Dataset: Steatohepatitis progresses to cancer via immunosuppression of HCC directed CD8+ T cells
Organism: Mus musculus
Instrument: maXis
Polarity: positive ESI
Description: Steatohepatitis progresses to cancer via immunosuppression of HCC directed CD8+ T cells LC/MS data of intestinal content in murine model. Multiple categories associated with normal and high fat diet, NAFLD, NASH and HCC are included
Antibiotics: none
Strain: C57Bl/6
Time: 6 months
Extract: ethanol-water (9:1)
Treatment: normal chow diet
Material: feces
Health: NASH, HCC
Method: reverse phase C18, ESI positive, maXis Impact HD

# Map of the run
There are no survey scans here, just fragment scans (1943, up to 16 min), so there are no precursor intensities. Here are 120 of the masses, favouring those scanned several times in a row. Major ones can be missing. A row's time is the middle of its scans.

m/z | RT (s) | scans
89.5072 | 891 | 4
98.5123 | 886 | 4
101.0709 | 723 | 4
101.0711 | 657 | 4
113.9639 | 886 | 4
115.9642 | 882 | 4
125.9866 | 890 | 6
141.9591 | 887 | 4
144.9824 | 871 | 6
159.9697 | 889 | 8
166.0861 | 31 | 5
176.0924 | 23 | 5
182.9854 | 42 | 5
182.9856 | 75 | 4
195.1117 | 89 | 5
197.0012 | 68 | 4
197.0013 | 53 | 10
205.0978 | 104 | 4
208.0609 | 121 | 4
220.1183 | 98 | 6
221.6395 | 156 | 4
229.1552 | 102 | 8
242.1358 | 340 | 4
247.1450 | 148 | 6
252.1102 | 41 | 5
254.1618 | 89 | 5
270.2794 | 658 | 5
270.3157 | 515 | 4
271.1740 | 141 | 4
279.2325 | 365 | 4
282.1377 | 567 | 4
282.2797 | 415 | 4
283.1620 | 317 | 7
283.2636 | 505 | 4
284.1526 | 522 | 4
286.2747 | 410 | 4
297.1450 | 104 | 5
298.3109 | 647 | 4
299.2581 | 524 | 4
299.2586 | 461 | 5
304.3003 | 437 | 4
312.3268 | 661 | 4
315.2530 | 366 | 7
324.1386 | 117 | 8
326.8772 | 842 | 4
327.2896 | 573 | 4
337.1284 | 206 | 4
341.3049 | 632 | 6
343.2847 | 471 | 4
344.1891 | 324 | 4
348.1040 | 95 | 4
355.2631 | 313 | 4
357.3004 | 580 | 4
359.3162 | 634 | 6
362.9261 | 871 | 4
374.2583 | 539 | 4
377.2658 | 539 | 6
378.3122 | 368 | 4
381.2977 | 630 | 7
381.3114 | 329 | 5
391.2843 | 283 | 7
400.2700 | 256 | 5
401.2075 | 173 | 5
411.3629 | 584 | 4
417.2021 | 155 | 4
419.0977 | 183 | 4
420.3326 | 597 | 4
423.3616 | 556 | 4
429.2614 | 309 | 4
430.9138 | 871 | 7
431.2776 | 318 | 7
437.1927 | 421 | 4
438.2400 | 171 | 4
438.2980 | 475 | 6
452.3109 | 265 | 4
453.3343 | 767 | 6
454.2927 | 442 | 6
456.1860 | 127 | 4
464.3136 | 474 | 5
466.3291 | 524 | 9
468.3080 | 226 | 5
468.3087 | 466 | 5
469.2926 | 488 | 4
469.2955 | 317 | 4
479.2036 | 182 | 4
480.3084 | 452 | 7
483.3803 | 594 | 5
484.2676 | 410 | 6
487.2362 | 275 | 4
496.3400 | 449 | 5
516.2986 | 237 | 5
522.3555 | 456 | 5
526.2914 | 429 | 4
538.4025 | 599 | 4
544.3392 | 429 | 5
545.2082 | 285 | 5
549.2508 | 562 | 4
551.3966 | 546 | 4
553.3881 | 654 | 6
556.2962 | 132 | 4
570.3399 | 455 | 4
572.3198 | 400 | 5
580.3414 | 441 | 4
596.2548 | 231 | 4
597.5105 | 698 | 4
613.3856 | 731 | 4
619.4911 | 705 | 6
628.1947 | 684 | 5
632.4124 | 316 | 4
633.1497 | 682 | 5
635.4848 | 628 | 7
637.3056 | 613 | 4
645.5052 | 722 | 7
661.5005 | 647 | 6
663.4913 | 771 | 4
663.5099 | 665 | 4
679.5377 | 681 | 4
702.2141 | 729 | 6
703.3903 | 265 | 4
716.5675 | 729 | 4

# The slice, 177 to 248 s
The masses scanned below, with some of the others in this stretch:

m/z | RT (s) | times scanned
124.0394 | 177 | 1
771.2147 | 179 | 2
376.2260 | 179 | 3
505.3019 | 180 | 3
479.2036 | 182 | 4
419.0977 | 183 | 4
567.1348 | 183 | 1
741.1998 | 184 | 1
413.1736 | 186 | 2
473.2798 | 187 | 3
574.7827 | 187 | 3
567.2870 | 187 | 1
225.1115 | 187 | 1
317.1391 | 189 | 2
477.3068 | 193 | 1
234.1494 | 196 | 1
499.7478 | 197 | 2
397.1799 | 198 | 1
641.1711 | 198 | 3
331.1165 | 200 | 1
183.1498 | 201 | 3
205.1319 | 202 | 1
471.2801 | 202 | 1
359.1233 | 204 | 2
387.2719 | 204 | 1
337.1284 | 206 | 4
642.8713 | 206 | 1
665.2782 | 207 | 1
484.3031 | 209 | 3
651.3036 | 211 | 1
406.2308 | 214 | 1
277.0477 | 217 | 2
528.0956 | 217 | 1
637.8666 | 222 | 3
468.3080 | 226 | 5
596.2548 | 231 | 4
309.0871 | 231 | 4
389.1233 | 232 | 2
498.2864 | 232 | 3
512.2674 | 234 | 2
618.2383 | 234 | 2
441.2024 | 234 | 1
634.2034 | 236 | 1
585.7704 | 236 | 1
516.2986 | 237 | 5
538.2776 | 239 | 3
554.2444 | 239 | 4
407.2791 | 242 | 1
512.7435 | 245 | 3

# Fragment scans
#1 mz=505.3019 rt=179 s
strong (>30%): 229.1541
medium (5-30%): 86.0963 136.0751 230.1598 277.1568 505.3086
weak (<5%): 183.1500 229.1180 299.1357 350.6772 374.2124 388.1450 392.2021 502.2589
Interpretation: [M+H]+ of C26H40N4O6; a weak lead is CCC(C)C(NC(=O)C1CCCN1C(=O)C(NC(=O)C(N)Cc1ccc(O)cc1)C(C)CC)C(=O)O or something close to it.
Assigned peaks:
- 86.0963 C5H12N+
- 136.0751 C8H10NO+
- 229.1541 C11H21N2O3+
Ranked candidates for C26H40N4O6 [M+H]+:
- CCC(C)C(NC(=O)C1CCCN1C(=O)C(NC(=O)C(N)Cc1ccc(O)cc1)C(C)CC)C(=O)O (0.38)
- CCC(C)C(NC(=O)C1CCCN1C(=O)C(CC(C)C)NC(=O)C(N)Cc1ccc(O)cc1)C(=O)O (in silico) (0.03)
- CCC(C)C(NC(=O)C(N)Cc1ccc(O)cc1)C(=O)N1CCCC1C(=O)NC(CC(C)C)C(=O)O (in silico) (0.03)
- other (0.56)

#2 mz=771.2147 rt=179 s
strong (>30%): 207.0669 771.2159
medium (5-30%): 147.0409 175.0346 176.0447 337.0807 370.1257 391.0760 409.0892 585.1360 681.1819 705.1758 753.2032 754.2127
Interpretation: Tentative composition C37H39O18+. A better scan would help confirm this.
Assigned peaks:
- 207.0669 C11H11O4+
- 681.1819 C34H33O15+ loss of C3H6O3
- 705.1758 C36H33O15+
- 753.2032 C37H37O17+ loss of H2O
- 771.2159 C37H39O18+ precursor

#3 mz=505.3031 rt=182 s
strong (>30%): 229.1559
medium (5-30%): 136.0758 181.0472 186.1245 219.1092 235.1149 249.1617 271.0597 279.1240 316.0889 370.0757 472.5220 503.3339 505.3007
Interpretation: C26H41N4O6+; most likely C26H40N4O6 as [M+H]+. No structure assigned. A better scan would help confirm this.
Assigned peaks:
- 136.0758 C8H10NO+
- 181.0472 C4H9N2O6+
- 186.1245 C8H16N3O2+
- 219.1092 C7H15N4O4+
- 229.1559 C11H21N2O3+
- 279.1240 C15H19O5+
- 505.3007 C26H41N4O6+ precursor

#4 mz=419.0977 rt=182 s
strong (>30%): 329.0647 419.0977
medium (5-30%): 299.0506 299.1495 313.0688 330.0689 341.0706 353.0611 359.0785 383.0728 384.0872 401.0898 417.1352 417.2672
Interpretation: Tentative composition C20H19O10+.

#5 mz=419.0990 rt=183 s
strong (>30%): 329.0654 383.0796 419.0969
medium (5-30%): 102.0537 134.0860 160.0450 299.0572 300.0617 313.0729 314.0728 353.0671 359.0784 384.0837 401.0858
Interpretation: Precursor loses H2O to 401.0858, 2 H2O to 383.0796, C2H4O2 to 359.0784. Small ions: 102.0537 C4H8NO2+. No confident formula. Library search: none.

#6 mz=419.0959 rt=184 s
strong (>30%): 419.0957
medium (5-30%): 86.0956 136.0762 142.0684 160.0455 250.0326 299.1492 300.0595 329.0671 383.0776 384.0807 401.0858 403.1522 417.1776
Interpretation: Precursor loses H2O to 401.0858, 2 H2O to 383.0776. Small ions: 86.0956 C5H12N+. Possible markers: 86.0956 (leucine or isoleucine immonium). No confident formula. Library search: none.

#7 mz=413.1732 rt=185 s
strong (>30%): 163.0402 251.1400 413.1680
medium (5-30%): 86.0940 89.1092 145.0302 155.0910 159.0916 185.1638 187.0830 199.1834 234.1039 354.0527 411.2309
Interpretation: Tentative composition C22H25N2O6+.
Assigned peaks:
- 159.0916 C10H11N2+
- 163.0402 C9H7O3+
- 251.1400 C13H19N2O3+ loss of C9H6O3
- 413.1680 C22H25N2O6+ precursor
Ranked candidates for C22H24N2O6 [M+H]+:
- Dicaffeoylputrescine, O=C(C=Cc1ccc(O)c(O)c1)NCCCCNC(=O)C=Cc1ccc(O)c(O)c1 (0.31)
- O=C(C=Cc1ccc(O)c(O)c1)NCCCC(NC(=O)Cc1ccccc1)C(=O)O (0.11)
- other (0.58)

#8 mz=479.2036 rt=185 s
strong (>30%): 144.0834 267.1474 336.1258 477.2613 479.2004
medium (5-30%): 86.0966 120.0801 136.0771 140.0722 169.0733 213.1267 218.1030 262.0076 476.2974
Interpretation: Small ions: 140.0722 C7H10NO2+, 86.0966 C5H12N+. Possible markers: 86.0966 (leucine or isoleucine immonium). No confident formula. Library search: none.

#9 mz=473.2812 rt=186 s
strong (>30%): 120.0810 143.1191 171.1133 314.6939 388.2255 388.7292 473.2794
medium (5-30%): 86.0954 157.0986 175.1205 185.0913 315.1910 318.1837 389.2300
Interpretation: Small ions: 120.0810 C8H10N+, 86.0954 C5H12N+. Possible markers: 120.0810 (phenylalanine immonium). No confident formula. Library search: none.

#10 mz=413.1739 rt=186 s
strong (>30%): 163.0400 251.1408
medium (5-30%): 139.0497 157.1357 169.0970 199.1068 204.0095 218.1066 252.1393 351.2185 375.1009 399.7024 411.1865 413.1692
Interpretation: C19H29N2O6S+; most likely C19H28N2O6S as [M+H]+. No structure assigned. A better scan would help confirm this.
Assigned peaks:
- 139.0497 C6H7N2O2+
- 163.0400 C9H7O3+
- 169.0970 C8H13N2O2+
- 199.1068 C9H15N2O3+
- 413.1692 C19H29N2O6S+ precursor
Ranked candidates for C19H28N2O6S [M+H]+:
- CC(C)(CO)C(O)C(=O)NCCC(=O)NCCSC(=O)Cc1ccc(O)cc1 (in silico) (0.15)
- other (0.85)

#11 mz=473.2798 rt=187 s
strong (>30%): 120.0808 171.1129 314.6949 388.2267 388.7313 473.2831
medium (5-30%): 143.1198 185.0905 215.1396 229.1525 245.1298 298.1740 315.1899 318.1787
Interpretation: Tentative composition C22H41N4O5S+. This spectrum alone may not be enough to confirm it.
Assigned peaks:
- 120.0808 C8H10N+
- 171.1129 C8H15N2O2+
- 185.0905 C8H13N2O3+
- 215.1396 C10H19N2O3+
- 229.1525 C11H21N2O3+
- 298.1740 C14H24N3O4+ loss of C8H17NOS
- 388.2267 C18H34N3O4S+ loss of C4H7NO
- 473.2831 C22H41N4O5S+ precursor

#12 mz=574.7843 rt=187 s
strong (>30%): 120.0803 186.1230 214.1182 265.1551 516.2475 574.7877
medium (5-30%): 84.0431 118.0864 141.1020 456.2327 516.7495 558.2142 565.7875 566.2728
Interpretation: Small ions: 118.0864 C5H12NO2+. No confident formula. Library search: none.

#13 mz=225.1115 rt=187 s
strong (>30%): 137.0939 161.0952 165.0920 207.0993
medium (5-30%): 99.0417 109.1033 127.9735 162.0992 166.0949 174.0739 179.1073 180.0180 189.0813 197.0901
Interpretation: C12H17O4+; most likely C12H16O4 as [M+H]+. No structure assigned.
Assigned peaks:
- 161.0952 C11H13O+ loss of CH2O2 + H2O
- 165.0920 C10H13O2+ loss of C2H4O2
- 179.1073 C11H15O2+ loss of CH2O2
- 207.0993 C12H15O3+ loss of H2O

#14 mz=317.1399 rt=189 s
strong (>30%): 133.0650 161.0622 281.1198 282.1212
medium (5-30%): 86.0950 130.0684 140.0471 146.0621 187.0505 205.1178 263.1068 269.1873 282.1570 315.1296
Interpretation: Precursor loses 2 H2O to 281.1198, 3 H2O to 263.1068. Small ions: 86.0950 C5H12N+. Possible markers: 86.0950 (leucine or isoleucine immonium). No confident formula. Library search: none.

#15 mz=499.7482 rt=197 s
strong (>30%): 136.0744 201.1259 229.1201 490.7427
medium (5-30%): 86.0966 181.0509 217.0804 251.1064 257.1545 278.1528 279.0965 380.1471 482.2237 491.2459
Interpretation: Small ions: 86.0966 C5H12N+. Possible markers: 86.0966 (leucine or isoleucine immonium). No confident formula. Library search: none.

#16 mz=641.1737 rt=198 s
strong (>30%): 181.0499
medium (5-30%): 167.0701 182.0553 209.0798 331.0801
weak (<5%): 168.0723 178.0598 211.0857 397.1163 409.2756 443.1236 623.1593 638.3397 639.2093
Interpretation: Tentative composition C28H33O17+.
Assigned peaks:
- 167.0701 C9H11O3+
- 181.0499 C9H9O4+
- 209.0798 C11H13O4+
- 331.0801 C17H15O7+

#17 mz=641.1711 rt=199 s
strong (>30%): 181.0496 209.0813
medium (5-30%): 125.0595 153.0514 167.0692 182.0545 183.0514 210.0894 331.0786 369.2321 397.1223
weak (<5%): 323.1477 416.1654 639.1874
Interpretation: Tentative composition C28H33O17+.
Assigned peaks:
- 125.0595 C7H9O2+
- 167.0692 C9H11O3+
- 181.0496 C9H9O4+
- 209.0813 C11H13O4+
- 323.1477 C17H23O6+

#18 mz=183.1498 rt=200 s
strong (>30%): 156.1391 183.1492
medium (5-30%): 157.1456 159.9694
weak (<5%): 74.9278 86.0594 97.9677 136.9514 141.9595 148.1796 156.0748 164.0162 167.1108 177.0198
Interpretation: C10H19N2O+; most likely C10H18N2O as [M+H]+. No structure assigned. A better scan would help confirm this.
Assigned peaks:
- 156.1391 C9H18NO+ loss of HCN
- 183.1492 C10H19N2O+ precursor

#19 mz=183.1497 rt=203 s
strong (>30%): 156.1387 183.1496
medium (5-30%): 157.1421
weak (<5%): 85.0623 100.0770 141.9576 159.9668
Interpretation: C10H19N2O+; most likely C10H18N2O as [M+H]+. No structure assigned.
Assigned peaks:
- 156.1387 C9H18NO+ loss of HCN
- 183.1496 C10H19N2O+ precursor

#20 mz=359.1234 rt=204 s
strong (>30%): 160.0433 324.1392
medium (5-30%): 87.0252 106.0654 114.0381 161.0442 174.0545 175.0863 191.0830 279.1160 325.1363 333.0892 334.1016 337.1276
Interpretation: Small ions: 106.0654 C7H8N+. No confident formula. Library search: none.

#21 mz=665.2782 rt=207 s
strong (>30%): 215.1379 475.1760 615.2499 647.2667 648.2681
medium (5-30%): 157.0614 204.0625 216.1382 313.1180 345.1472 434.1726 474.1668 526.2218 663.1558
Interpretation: Precursor loses H2O to 647.2667. Ranked ion formulas (unconfirmed): C28H45N2O16+ 0.18. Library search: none.

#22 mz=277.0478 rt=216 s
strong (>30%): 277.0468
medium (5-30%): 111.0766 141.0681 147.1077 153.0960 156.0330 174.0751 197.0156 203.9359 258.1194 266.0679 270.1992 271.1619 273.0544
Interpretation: Tentative composition C15H10NaO4+. This ion alone may not settle the call.

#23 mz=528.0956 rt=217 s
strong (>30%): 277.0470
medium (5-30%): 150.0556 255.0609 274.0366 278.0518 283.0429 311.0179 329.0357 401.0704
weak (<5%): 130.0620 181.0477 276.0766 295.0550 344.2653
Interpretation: Ranked ion formulas (unconfirmed): C25H22NO10S+ 0.13. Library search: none.

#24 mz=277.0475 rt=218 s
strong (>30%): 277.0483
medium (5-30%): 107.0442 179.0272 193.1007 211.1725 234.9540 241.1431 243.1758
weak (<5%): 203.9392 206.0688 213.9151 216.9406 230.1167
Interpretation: Tentative composition C15H10NaO4+. This ion alone may not settle the call.

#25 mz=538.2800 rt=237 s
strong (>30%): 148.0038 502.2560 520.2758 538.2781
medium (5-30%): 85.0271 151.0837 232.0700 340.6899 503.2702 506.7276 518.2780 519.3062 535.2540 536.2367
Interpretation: Tentative composition C26H45NNaO7S+.
Assigned peaks:
- 520.2758 C26H43NNaO6S+ loss of H2O
- 538.2781 C26H45NNaO7S+ precursor

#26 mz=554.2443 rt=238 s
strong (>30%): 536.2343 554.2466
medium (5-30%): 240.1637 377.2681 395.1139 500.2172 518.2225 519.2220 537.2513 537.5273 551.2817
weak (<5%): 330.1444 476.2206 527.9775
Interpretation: Precursor loses H2O to 536.2343, 2 H2O to 518.2225. No confident formula. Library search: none.

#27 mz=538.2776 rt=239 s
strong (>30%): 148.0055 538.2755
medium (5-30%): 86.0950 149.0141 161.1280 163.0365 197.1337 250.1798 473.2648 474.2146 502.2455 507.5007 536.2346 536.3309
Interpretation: Ion formula C26H45NNaO7S+; adduct and structure open. Class: Steroids and steroid derivatives. A better scan would help confirm this.
Assigned peaks:
- 86.0950 C5H12N+
- 163.0365 C7H8NaO3+
- 538.2755 C26H45NNaO7S+ precursor

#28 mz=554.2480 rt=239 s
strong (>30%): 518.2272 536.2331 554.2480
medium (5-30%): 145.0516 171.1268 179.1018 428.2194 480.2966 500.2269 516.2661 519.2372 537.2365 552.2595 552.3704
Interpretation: Precursor loses H2O to 536.2331, 2 H2O to 518.2272. No confident formula. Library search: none.

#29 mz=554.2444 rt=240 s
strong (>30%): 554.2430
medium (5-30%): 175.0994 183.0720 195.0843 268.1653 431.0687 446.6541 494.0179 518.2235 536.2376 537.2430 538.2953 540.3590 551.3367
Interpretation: Precursor loses H2O to 536.2376, 2 H2O to 518.2235. Ranked ion formulas (unconfirmed): C23H40NO14+ 0.35. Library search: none.

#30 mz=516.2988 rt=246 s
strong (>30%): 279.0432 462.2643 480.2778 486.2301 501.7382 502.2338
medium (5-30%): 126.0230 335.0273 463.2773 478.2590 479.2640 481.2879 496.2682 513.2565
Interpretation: Tentative composition C26H46NO7S+.

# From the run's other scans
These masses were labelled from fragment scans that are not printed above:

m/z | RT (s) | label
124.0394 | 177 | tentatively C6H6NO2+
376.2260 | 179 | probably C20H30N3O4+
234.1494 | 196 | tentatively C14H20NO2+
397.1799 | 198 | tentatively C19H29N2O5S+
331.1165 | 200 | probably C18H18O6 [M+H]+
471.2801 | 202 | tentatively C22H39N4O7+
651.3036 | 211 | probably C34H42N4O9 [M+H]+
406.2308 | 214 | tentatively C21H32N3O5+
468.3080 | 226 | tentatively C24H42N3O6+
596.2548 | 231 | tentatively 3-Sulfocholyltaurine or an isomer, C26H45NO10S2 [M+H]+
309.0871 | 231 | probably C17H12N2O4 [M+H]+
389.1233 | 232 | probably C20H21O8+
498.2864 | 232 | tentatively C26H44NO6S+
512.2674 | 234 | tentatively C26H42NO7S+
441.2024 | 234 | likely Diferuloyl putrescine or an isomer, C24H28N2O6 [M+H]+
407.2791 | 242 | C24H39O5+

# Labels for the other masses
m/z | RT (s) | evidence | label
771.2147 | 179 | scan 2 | tentatively C37H39O18+
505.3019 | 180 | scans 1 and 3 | tentatively CCC(C)C(NC(=O)C1CCCN1C(=O)C(NC(=O)C(N)Cc1ccc(O)cc1)C(C)CC)C(=O)O or an isomer, C26H40N4O6 [M+H]+
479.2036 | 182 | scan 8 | not assigned
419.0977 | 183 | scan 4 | tentatively C20H19O10+
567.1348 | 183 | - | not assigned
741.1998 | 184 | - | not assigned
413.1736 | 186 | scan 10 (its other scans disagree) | probably C19H28N2O6S [M+H]+
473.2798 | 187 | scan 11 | tentatively C22H41N4O5S+
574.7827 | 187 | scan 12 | not assigned
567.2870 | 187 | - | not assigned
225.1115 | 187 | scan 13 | probably C12H16O4 [M+H]+
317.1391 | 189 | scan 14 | not assigned
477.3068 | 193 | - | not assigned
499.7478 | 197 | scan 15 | not assigned
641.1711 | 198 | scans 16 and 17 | tentatively C28H33O17+
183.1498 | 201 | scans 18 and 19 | probably C10H18N2O [M+H]+
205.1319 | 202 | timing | probably [M+Na]+ of the molecule that gives 183.1498 (C10H18N2O)
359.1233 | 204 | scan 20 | not assigned
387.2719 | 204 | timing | probably [2M+Na]+ of the molecule that gives 183.1498 (C10H18N2O)
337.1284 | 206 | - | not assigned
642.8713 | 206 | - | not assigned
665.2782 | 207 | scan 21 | not assigned
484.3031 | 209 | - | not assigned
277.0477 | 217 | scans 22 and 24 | tentatively C15H10NaO4+
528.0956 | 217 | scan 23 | not assigned
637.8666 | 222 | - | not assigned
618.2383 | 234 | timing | probably [M+Na]+ of the molecule that gives 596.2548 (tentatively 3-Sulfocholyltaurine or an isomer)
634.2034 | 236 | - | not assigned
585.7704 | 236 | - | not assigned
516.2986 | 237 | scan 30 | tentatively C26H46NO7S+
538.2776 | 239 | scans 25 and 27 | tentatively C26H45NNaO7S+
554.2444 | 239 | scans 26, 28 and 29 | not assigned
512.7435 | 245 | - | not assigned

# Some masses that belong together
- At 201 s, 3 masses probably come from one molecule, C10H18N2O: 183.1498 [M+H]+, 205.1319 [M+Na]+ and 387.2719 [2M+Na]+.
- At 231 s, 2 masses probably come from one molecule, tentatively 3-Sulfocholyltaurine or an isomer (C26H45NO10S2): 596.2548 [M+H]+ and 618.2383 [M+Na]+.